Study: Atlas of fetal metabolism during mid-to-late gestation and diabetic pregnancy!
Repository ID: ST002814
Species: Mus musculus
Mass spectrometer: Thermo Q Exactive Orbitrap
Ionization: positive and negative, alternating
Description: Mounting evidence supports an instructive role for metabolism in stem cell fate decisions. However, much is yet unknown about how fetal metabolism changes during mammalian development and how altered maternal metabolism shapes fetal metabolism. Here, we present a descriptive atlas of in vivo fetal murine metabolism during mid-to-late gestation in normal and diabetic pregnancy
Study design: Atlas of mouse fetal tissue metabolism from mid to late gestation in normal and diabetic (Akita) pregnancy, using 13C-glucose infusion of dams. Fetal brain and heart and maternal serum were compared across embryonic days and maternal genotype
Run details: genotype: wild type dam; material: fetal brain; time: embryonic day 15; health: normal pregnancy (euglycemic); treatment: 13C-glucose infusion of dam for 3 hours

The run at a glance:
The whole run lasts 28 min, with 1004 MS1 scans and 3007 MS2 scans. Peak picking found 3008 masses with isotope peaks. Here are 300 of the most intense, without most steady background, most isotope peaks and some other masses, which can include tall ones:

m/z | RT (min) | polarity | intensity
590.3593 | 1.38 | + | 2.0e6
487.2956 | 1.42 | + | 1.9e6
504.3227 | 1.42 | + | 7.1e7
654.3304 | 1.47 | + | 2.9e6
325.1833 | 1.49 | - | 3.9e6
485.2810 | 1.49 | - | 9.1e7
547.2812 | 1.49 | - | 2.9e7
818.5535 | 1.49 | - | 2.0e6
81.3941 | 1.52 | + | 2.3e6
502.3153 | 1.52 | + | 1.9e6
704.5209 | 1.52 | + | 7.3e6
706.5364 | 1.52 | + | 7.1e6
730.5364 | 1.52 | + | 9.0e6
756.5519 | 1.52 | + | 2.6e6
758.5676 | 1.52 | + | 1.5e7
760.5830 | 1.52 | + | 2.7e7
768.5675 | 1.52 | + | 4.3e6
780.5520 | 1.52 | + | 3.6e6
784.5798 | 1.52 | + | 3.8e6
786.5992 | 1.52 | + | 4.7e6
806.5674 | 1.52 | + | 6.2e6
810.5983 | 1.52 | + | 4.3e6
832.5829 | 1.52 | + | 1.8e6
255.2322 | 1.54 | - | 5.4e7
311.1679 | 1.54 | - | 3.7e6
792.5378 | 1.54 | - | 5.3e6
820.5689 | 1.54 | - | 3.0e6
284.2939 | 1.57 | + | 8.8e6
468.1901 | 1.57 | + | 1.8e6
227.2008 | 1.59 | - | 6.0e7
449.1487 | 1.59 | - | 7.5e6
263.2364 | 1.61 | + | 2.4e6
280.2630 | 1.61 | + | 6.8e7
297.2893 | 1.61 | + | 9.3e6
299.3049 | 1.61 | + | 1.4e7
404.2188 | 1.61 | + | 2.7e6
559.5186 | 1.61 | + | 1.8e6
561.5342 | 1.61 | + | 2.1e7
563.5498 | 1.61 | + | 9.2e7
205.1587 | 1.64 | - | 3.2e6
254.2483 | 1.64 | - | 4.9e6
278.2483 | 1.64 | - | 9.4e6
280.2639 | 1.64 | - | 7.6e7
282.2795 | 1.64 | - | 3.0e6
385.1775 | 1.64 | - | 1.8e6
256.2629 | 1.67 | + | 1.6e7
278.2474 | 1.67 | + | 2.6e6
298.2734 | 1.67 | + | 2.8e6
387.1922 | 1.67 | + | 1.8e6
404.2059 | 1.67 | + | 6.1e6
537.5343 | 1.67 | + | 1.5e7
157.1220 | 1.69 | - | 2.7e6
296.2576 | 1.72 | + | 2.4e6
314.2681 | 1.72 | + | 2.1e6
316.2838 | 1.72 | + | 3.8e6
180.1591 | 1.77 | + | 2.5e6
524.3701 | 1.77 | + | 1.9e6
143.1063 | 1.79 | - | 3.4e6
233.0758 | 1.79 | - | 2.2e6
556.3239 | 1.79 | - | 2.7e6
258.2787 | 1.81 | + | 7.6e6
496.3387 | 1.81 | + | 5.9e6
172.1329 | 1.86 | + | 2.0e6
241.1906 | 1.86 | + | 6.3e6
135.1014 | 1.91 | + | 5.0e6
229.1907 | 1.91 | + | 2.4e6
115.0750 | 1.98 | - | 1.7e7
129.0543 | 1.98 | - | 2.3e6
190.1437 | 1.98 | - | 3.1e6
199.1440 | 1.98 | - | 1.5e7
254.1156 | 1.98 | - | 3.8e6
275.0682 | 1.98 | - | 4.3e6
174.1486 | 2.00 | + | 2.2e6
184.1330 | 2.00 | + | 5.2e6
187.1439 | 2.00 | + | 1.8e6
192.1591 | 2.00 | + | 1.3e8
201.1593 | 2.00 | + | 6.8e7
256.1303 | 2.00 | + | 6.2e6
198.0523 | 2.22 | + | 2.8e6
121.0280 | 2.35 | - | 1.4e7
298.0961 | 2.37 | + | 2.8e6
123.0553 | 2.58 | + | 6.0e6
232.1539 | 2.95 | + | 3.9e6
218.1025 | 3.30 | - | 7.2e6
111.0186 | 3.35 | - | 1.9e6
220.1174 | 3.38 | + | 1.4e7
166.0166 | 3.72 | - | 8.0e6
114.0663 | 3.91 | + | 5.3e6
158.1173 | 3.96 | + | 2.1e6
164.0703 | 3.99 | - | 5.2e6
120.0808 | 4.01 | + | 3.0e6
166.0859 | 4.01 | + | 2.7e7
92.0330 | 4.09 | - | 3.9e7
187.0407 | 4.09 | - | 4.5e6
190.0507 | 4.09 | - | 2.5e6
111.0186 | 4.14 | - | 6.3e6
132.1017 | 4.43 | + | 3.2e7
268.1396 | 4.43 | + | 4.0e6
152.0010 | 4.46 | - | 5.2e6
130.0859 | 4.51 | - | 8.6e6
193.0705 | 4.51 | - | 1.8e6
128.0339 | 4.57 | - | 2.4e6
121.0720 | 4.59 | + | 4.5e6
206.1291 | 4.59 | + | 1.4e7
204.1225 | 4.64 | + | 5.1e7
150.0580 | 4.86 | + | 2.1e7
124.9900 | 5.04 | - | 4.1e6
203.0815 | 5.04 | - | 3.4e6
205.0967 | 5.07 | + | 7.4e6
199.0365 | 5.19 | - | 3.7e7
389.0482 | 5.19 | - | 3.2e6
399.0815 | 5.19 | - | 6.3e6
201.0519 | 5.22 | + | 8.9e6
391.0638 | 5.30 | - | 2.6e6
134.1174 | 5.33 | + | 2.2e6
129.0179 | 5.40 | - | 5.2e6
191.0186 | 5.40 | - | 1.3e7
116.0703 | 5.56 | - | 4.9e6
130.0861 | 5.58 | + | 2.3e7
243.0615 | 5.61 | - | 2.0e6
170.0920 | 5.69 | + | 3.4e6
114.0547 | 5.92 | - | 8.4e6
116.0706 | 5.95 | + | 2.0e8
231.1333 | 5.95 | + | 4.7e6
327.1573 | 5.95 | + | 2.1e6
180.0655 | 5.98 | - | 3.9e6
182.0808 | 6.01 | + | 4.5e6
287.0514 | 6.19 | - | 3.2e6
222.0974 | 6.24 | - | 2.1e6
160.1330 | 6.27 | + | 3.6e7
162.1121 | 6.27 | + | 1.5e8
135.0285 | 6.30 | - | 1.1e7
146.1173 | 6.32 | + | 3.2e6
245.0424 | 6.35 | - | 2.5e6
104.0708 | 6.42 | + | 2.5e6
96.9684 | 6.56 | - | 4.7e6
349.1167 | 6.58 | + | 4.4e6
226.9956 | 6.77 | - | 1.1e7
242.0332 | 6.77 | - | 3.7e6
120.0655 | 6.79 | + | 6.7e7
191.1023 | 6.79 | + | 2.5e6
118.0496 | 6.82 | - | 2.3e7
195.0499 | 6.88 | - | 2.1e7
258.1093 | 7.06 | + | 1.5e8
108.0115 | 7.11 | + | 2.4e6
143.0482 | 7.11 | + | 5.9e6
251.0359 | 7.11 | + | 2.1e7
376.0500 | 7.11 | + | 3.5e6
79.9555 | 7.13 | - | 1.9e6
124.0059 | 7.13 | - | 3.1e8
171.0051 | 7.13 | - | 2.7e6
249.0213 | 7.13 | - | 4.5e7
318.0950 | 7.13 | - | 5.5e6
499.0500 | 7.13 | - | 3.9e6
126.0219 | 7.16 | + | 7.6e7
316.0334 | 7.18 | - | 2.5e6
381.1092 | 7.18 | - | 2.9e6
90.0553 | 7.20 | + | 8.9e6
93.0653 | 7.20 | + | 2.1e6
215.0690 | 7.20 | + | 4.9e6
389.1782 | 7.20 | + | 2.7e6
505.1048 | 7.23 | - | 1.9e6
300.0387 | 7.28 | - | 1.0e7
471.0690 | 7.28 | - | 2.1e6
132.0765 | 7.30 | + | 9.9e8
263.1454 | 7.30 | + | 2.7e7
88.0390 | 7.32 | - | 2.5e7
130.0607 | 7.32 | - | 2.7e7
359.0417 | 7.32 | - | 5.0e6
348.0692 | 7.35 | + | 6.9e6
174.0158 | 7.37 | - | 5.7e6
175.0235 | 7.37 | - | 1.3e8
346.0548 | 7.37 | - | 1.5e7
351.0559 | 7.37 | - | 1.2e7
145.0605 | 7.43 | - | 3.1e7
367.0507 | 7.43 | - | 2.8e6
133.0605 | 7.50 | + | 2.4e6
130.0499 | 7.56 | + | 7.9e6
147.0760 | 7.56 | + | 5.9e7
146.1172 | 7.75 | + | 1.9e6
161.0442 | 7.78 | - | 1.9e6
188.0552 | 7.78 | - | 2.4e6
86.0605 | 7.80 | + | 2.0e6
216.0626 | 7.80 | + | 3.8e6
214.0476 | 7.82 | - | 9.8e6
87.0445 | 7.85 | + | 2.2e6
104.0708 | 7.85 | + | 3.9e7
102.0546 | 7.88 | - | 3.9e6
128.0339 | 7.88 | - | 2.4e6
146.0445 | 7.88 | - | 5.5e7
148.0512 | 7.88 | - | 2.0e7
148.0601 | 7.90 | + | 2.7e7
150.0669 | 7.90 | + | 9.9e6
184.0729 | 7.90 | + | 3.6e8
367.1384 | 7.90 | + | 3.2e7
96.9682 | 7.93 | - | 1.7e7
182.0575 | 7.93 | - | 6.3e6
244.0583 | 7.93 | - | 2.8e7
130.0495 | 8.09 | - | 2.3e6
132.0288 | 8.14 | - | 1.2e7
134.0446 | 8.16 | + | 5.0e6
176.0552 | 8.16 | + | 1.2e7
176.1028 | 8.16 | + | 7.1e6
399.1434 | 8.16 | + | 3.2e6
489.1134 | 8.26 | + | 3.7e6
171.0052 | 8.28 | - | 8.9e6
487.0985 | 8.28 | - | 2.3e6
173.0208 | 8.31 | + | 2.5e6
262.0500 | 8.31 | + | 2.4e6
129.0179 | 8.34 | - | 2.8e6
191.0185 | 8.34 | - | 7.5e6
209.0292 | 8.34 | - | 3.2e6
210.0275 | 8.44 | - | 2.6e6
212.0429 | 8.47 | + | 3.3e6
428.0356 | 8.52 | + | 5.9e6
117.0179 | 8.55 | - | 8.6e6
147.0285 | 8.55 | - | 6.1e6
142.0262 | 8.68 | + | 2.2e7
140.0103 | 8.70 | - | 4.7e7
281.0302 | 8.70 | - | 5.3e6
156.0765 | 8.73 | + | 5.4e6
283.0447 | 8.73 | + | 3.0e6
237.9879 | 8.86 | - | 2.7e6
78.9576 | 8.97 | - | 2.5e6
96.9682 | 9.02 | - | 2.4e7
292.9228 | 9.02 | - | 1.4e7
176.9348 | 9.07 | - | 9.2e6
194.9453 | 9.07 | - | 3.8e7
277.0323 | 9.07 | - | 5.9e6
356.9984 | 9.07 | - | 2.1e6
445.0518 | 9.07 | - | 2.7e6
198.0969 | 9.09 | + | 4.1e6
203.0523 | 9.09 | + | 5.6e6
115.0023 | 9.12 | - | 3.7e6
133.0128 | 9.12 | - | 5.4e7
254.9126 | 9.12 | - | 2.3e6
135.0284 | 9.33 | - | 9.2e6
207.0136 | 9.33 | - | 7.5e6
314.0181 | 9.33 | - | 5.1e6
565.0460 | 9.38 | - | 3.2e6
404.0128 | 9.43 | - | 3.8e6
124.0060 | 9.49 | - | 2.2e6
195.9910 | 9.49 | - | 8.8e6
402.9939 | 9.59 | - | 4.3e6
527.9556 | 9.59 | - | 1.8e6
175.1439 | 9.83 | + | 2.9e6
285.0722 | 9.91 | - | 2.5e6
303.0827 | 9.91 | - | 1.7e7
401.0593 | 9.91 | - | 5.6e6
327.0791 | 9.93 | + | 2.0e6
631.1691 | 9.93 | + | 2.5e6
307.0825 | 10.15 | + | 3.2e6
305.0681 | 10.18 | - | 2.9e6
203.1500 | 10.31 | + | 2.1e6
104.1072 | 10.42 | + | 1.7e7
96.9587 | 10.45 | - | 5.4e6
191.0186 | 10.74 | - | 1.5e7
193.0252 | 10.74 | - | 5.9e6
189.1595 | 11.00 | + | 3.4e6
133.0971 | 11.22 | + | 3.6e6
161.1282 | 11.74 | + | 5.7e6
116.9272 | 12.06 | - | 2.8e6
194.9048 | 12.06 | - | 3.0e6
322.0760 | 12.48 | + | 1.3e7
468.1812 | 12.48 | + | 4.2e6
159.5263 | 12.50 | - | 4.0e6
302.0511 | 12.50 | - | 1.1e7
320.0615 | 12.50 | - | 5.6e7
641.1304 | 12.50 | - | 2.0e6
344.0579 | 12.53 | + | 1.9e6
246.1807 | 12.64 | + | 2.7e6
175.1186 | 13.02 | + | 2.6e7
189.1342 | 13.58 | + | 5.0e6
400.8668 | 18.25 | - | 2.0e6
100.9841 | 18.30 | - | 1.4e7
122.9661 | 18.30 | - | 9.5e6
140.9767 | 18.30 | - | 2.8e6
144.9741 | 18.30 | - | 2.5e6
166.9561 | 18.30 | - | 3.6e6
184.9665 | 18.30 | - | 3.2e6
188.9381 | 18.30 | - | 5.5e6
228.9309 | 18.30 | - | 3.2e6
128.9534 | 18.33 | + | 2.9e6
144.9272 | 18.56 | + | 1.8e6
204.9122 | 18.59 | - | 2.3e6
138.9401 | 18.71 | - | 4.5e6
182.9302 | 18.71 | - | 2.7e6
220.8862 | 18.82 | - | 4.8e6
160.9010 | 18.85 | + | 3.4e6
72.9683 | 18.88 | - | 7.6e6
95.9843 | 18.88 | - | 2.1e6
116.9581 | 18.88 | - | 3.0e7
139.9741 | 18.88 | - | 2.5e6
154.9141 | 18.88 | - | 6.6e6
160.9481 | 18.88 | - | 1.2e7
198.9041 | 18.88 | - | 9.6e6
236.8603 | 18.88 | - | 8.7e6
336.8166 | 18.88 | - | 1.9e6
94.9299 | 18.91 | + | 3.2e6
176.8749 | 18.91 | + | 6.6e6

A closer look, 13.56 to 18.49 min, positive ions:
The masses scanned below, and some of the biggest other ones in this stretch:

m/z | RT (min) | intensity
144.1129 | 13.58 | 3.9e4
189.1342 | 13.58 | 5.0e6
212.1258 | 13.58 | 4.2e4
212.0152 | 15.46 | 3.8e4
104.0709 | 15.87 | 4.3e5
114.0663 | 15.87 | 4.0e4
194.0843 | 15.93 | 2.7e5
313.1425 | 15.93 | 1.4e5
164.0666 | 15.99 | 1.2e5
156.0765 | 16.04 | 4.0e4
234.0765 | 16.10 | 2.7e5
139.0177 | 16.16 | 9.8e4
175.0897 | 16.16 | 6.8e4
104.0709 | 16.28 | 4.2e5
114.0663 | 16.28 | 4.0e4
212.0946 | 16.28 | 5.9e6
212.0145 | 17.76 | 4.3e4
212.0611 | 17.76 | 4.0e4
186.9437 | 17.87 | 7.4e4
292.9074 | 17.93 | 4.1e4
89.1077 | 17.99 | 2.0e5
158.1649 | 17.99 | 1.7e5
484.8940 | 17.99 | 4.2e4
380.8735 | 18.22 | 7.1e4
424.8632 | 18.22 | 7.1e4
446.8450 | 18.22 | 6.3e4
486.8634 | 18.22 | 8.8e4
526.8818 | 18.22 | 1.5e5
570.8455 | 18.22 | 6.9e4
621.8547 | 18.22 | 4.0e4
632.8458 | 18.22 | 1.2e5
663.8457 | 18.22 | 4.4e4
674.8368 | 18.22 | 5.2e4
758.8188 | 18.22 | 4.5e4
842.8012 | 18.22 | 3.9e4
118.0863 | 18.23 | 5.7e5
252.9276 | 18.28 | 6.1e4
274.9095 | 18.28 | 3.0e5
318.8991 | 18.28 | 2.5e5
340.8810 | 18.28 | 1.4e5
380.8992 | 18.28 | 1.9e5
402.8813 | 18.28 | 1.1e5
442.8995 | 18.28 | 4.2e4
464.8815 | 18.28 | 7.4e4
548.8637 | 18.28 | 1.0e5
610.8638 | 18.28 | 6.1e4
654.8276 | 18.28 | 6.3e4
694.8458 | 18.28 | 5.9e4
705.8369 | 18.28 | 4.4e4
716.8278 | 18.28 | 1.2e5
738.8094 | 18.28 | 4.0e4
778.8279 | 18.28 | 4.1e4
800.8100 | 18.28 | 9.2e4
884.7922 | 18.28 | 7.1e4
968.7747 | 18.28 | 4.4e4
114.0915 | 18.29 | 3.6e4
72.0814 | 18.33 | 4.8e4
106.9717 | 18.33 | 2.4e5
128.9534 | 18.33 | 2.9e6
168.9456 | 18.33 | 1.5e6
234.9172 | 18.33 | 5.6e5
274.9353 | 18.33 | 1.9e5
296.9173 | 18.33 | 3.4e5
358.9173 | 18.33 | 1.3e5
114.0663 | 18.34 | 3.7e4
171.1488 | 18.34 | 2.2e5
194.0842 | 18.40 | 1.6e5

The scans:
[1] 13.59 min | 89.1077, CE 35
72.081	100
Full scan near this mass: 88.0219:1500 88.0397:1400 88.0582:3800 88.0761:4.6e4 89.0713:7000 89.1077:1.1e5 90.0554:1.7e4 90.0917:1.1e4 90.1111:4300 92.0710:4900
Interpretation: Likely Putrescine, NCCCCN (C4H12N2, [M+H]+).
Peaks: 72.081: C4H10N+ (loss of NH3)
Candidates for C4H12N2 [M+H]+, with the chance of each: Putrescine, NCCCCN: 0.90 | not listed: 0.10

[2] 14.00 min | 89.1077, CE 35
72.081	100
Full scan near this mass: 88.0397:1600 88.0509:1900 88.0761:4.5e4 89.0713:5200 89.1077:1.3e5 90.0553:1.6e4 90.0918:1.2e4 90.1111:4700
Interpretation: Likely Putrescine, NCCCCN (C4H12N2, [M+H]+). Likely class: Organonitrogen compounds.
Peaks: 72.081: C4H10N+ (loss of NH3)
Candidates for C4H12N2 [M+H]+, with the chance of each: Putrescine, NCCCCN: 0.90 | not listed: 0.10

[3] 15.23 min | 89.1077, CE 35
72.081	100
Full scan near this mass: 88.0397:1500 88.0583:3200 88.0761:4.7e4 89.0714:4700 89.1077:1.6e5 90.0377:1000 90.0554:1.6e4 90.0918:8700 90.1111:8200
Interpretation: Likely Putrescine, NCCCCN (C4H12N2, [M+H]+).
Peaks: 72.081: C4H10N+ (loss of NH3)
Candidates for C4H12N2 [M+H]+, with the chance of each: Putrescine, NCCCCN: 0.90 | not listed: 0.10

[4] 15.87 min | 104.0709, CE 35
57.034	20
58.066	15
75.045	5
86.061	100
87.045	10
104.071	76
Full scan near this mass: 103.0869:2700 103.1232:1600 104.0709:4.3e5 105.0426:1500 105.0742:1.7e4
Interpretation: [M+H]+ of C4H9NO2; best candidate, uncertain: 3-aminoisobutanoic acid, CC(CN)C(=O)O.
Peaks: 104.071: precursor | 87.045: C4H7O2+ (loss of NH3) | 86.061: C4H8NO+ (loss of H2O) | 75.045: C3H7O2+ (loss of CH3N) | 58.066: C3H8N+ (loss of CH2O2) | 57.034: C3H5O+ (loss of CH5NO)
Candidates for C4H9NO2 [M+H]+, with the chance of each: 3-aminoisobutanoic acid, CC(CN)C(=O)O: 0.62 | not listed: 0.38

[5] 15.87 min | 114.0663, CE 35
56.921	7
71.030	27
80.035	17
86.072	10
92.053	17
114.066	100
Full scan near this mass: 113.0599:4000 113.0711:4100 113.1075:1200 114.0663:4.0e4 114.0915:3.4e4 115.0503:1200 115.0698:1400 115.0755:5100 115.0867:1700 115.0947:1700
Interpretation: Best ion formula, uncertain: C4H8N3O+. This ion alone may not settle the call.

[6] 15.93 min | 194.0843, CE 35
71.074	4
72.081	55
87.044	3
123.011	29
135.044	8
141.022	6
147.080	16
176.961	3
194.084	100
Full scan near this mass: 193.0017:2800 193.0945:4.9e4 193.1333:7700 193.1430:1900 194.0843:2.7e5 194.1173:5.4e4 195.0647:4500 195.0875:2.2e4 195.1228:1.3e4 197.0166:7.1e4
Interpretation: Best ion formula, uncertain: C7H16NO3S+.
Peaks: 194.084: precursor | 123.011: C3H7O3S+ (loss of C4H9N) | 87.044: C4H7O2+ | 72.081: C4H10N+

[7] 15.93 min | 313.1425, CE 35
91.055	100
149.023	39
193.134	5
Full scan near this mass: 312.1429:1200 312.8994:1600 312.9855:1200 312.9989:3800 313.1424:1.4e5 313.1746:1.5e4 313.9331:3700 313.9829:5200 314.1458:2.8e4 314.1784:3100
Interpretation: [M+H]+ of C19H20O4; probably Benzyl butyl phthalate, CCCCOC(=O)c1ccccc1C(=O)OCc1ccccc1 or a near isomer.
Peaks: 149.023: C8H5O3+ | 91.055: C7H7+

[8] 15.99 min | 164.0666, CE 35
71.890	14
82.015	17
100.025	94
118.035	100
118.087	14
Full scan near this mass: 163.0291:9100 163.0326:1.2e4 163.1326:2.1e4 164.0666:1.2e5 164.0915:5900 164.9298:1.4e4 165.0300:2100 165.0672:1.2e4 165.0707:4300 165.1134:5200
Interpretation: Reads as magnesium adduct ion (MgC6H10N3O+).

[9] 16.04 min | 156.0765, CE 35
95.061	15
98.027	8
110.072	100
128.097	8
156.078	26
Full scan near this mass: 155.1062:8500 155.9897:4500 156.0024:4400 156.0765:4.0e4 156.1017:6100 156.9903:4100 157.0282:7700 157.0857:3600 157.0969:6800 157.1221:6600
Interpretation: Ion C6H10N3O2+, likely [M+H]+ of C6H9N3O2; structure open.
Peaks: 156.078: precursor | 110.072: C5H8N3+ (loss of CH2O2) | 95.061: C5H7N2+ (loss of CH3NO2)
Candidates for C6H9N3O2 [M+H]+, with the chance of each: histidine, NC(Cc1c[nH]cn1)C(=O)O: 0.38 | 3-Imidazolyl-alanine, NC(Cc1ncc[nH]1)C(=O)O: 0.07 | Cc1ncc(N)n1CC(=O)O (in silico): 0.03 | not listed: 0.52

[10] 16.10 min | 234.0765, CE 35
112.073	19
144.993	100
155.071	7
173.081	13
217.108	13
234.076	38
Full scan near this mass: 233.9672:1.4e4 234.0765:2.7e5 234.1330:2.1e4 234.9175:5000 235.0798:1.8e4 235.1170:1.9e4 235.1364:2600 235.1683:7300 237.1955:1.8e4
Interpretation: [M+Na]+ of C7H17NO4S; best candidate, uncertain: C[N+](C)(CCO)CCCS(=O)(=O)[O-]. Likely class: Organic sulfonic acids and derivatives.
Peaks: 234.076: precursor | 144.993: C3H6NaO3S+ (loss of C4H11NO) | 112.073: C4H11NNaO+
Candidates for C7H17NO4S [M+Na]+, with the chance of each: C[N+](C)(CCO)CCCS(=O)(=O)[O-]: 0.59 | not listed: 0.41

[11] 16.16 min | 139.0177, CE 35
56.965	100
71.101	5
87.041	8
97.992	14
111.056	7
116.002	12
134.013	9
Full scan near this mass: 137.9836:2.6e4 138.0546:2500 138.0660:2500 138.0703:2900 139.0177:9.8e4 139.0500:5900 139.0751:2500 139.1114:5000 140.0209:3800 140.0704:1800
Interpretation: Reads as calcium adduct ion (CaC4H7N2O+). This scan alone may not settle the call.

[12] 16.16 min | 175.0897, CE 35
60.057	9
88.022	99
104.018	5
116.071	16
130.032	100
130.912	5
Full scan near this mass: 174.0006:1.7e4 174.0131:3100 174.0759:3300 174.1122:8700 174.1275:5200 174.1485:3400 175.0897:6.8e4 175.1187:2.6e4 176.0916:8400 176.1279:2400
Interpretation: [M+H]+ of C7H14N2OS; best candidate, uncertain: N,N-dimethylmorpholine-4-carbothioamide, CN(C)C(=S)N1CCOCC1.
Peaks: 130.032: C5H8NOS+ (loss of C2H7N) | 88.022: C3H6NS+ (loss of C4H9NO)
Candidates for C7H14N2OS [M+H]+, with the chance of each: N,N-dimethylmorpholine-4-carbothioamide, CN(C)C(=S)N1CCOCC1: 0.58 | not listed: 0.42

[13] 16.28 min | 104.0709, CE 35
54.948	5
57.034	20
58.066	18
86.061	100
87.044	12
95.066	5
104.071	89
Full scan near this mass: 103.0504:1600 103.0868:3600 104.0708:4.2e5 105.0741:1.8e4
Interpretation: [M+H]+ of C4H9NO2; best candidate, uncertain: 3-aminoisobutanoic acid, CC(CN)C(=O)O.
Peaks: 104.071: precursor | 87.044: C4H7O2+ (loss of NH3) | 86.061: C4H8NO+ (loss of H2O) | 58.066: C3H8N+ (loss of CH2O2) | 57.034: C3H5O+ (loss of CH5NO)
Candidates for C4H9NO2 [M+H]+, with the chance of each: 3-aminoisobutanoic acid, CC(CN)C(=O)O: 0.62 | not listed: 0.38

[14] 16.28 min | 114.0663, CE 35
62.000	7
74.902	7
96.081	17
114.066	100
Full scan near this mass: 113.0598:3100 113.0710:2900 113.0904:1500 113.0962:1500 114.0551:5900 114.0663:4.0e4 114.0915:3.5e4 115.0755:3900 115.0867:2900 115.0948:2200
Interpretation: Best ion formula, uncertain: C4H8N3O+. This scan alone may not settle the call. The spectrum may be mixed.

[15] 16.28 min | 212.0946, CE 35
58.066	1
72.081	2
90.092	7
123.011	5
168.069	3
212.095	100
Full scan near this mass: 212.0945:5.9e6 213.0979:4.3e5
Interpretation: Ion formula C7H18NO4S+; adduct and structure open. Likely class: Organic sulfonic acids and derivatives.
Peaks: 212.095: precursor | 168.069: C5H14NO3S+ (loss of C2H4O) | 123.011: C3H7O3S+ (loss of C4H11NO) | 90.092: C4H12NO+ | 72.081: C4H10N+ | 58.066: C3H8N+

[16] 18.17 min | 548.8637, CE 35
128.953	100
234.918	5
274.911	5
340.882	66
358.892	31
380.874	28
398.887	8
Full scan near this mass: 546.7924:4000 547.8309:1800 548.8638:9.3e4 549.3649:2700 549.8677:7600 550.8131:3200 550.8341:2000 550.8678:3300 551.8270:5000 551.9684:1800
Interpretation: Likely inorganic or metal-containing ion.

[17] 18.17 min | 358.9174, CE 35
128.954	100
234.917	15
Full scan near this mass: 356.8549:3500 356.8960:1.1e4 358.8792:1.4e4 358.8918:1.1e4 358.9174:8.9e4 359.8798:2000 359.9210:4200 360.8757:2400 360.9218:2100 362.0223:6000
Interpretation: Likely inorganic or metal-containing ion.

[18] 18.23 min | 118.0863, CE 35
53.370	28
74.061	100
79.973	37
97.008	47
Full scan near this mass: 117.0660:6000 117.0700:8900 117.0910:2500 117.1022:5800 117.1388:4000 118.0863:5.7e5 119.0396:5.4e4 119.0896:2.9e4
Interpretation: Best ion formula, uncertain: C5H12NO2+. Some main peaks are unassigned, so the spectrum may be mixed.

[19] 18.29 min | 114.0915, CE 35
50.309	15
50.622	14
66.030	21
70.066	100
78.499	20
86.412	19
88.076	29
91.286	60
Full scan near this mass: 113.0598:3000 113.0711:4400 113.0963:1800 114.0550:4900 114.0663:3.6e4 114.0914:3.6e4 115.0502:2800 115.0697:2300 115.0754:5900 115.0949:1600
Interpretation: Best ion formula, uncertain: C6H12NO+. Some main peaks are unassigned, so the spectrum may be mixed. The spectrum may be mixed.

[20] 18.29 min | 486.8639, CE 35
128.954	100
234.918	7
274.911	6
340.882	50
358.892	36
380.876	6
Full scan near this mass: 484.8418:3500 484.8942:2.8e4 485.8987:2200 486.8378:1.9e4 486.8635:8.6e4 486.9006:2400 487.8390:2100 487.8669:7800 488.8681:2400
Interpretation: Likely inorganic or metal-containing ion.

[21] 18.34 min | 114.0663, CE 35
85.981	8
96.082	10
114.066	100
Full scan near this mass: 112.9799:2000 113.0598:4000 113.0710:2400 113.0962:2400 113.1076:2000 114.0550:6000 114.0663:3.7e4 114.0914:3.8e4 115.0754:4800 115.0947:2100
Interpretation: Ion formula C4H8N3O+; adduct and structure open. This scan alone may not settle the call. The spectrum may be mixed.

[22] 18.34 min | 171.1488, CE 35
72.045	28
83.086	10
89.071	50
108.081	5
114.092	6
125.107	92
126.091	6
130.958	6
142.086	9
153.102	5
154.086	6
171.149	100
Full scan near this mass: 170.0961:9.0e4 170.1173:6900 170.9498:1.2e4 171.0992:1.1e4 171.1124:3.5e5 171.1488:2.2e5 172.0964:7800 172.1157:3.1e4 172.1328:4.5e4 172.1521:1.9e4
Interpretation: Ion C9H19N2O+, likely [M+H]+ of C9H18N2O; structure open. The spectrum may be mixed.
Peaks: 171.149: precursor | 126.091: C7H12NO+ (loss of C2H7N) | 125.107: C7H13N2+ (loss of C2H6O) | 114.092: C6H12NO+ (loss of C3H7N) | 108.081: C7H10N+ | 89.071: C3H9N2O+ (loss of C6H10) | 83.086: C6H11+ (loss of C3H8N2O) | 72.045: C3H6NO+ (loss of C6H13N)

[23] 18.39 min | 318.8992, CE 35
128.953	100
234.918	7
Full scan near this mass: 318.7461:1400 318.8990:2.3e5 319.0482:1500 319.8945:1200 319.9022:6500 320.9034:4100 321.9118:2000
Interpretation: Likely inorganic or metal-containing ion.

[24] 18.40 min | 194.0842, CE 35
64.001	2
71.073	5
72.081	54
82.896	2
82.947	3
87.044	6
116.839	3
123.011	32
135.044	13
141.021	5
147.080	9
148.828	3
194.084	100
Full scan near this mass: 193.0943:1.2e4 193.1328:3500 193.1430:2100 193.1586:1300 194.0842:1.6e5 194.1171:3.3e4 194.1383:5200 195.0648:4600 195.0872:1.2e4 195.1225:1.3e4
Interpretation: Best ion formula, uncertain: C7H16NO3S+.
Peaks: 194.084: precursor | 123.011: C3H7O3S+ (loss of C4H9N) | 87.044: C4H7O2+ | 72.081: C4H10N+

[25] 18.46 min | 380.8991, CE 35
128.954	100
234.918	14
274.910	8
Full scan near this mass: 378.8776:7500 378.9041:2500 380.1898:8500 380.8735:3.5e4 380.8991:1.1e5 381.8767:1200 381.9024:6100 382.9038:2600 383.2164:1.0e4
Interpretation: Likely inorganic or metal-containing ion.

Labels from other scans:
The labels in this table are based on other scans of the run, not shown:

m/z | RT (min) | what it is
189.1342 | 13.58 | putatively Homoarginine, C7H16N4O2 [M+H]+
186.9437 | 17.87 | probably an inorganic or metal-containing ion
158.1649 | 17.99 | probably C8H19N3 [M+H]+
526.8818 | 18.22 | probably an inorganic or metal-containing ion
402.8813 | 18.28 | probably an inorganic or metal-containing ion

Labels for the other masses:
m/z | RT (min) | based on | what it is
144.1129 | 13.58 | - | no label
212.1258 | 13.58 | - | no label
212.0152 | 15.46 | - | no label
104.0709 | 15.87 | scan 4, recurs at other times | tentatively 3-aminoisobutanoic acid, C4H9NO2 [M+H]+ (perhaps background, or a peak's tail)
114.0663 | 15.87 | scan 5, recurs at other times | tentatively C4H8N3O+ (perhaps background, or a peak's tail)
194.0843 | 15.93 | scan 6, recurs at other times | tentatively C7H16NO3S+ (perhaps background, or a peak's tail)
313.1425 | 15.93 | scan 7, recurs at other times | likely Benzyl butyl phthalate or an isomer, C19H20O4 [M+H]+, usually a lab contaminant (perhaps background, or a peak's tail)
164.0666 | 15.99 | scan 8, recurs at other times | probably a magnesium adduct ion (perhaps background, or a peak's tail)
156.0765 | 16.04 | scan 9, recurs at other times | probably C6H9N3O2 [M+H]+ (perhaps background, or a peak's tail)
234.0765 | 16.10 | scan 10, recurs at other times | tentatively C[N+](C)(CCO)CCCS(=O)(=O)[O-], C7H17NO4S [M+Na]+, usually a lab contaminant (perhaps background, or a peak's tail)
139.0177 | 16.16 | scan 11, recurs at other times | probably a calcium adduct ion (perhaps background, or a peak's tail)
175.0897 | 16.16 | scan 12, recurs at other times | tentatively N,N-dimethylmorpholine-4-carbothioamide, C7H14N2OS [M+H]+ (perhaps background, or a peak's tail)
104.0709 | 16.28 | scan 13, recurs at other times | tentatively 3-aminoisobutanoic acid, C4H9NO2 [M+H]+ (perhaps background, or a peak's tail)
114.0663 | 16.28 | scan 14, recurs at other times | tentatively C4H8N3O+ (the spectrum may be mixed) (perhaps background, or a peak's tail)
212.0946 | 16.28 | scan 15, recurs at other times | C7H18NO4S+ (perhaps background, or a peak's tail)
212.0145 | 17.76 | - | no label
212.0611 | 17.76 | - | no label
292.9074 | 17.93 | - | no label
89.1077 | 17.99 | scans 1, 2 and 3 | likely Putrescine, C4H12N2 [M+H]+
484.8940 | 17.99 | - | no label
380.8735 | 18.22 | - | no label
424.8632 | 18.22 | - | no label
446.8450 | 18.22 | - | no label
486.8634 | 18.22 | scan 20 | probably an inorganic or metal-containing ion
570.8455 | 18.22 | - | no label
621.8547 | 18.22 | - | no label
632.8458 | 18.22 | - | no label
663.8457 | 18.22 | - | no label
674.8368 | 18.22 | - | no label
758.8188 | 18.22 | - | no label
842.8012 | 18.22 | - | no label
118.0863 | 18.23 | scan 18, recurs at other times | tentatively C5H12NO2+ (the spectrum may be mixed) (perhaps background, or a peak's tail)
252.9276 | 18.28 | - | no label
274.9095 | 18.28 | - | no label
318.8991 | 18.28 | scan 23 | probably an inorganic or metal-containing ion
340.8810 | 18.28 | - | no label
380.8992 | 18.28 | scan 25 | probably an inorganic or metal-containing ion
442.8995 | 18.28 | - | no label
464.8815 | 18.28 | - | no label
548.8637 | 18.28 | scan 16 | probably an inorganic or metal-containing ion
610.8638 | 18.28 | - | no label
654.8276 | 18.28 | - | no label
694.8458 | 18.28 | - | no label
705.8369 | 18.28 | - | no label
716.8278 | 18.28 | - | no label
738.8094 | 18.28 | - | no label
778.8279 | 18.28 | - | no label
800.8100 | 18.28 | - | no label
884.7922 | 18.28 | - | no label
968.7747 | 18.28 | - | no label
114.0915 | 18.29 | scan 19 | tentatively C6H12NO+ (the spectrum may be mixed)
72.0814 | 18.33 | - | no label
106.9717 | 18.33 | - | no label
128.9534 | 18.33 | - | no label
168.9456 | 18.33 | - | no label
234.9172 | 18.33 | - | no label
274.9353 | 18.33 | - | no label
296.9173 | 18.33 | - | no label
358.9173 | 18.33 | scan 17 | probably an inorganic or metal-containing ion
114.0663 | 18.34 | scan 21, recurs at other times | probably C4H8N3O+ (the spectrum may be mixed) (perhaps background, or a peak's tail)
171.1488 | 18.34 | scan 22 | probably C9H18N2O [M+H]+ (the spectrum may be mixed)
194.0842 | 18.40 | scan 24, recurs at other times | tentatively C7H16NO3S+ (perhaps background, or a peak's tail)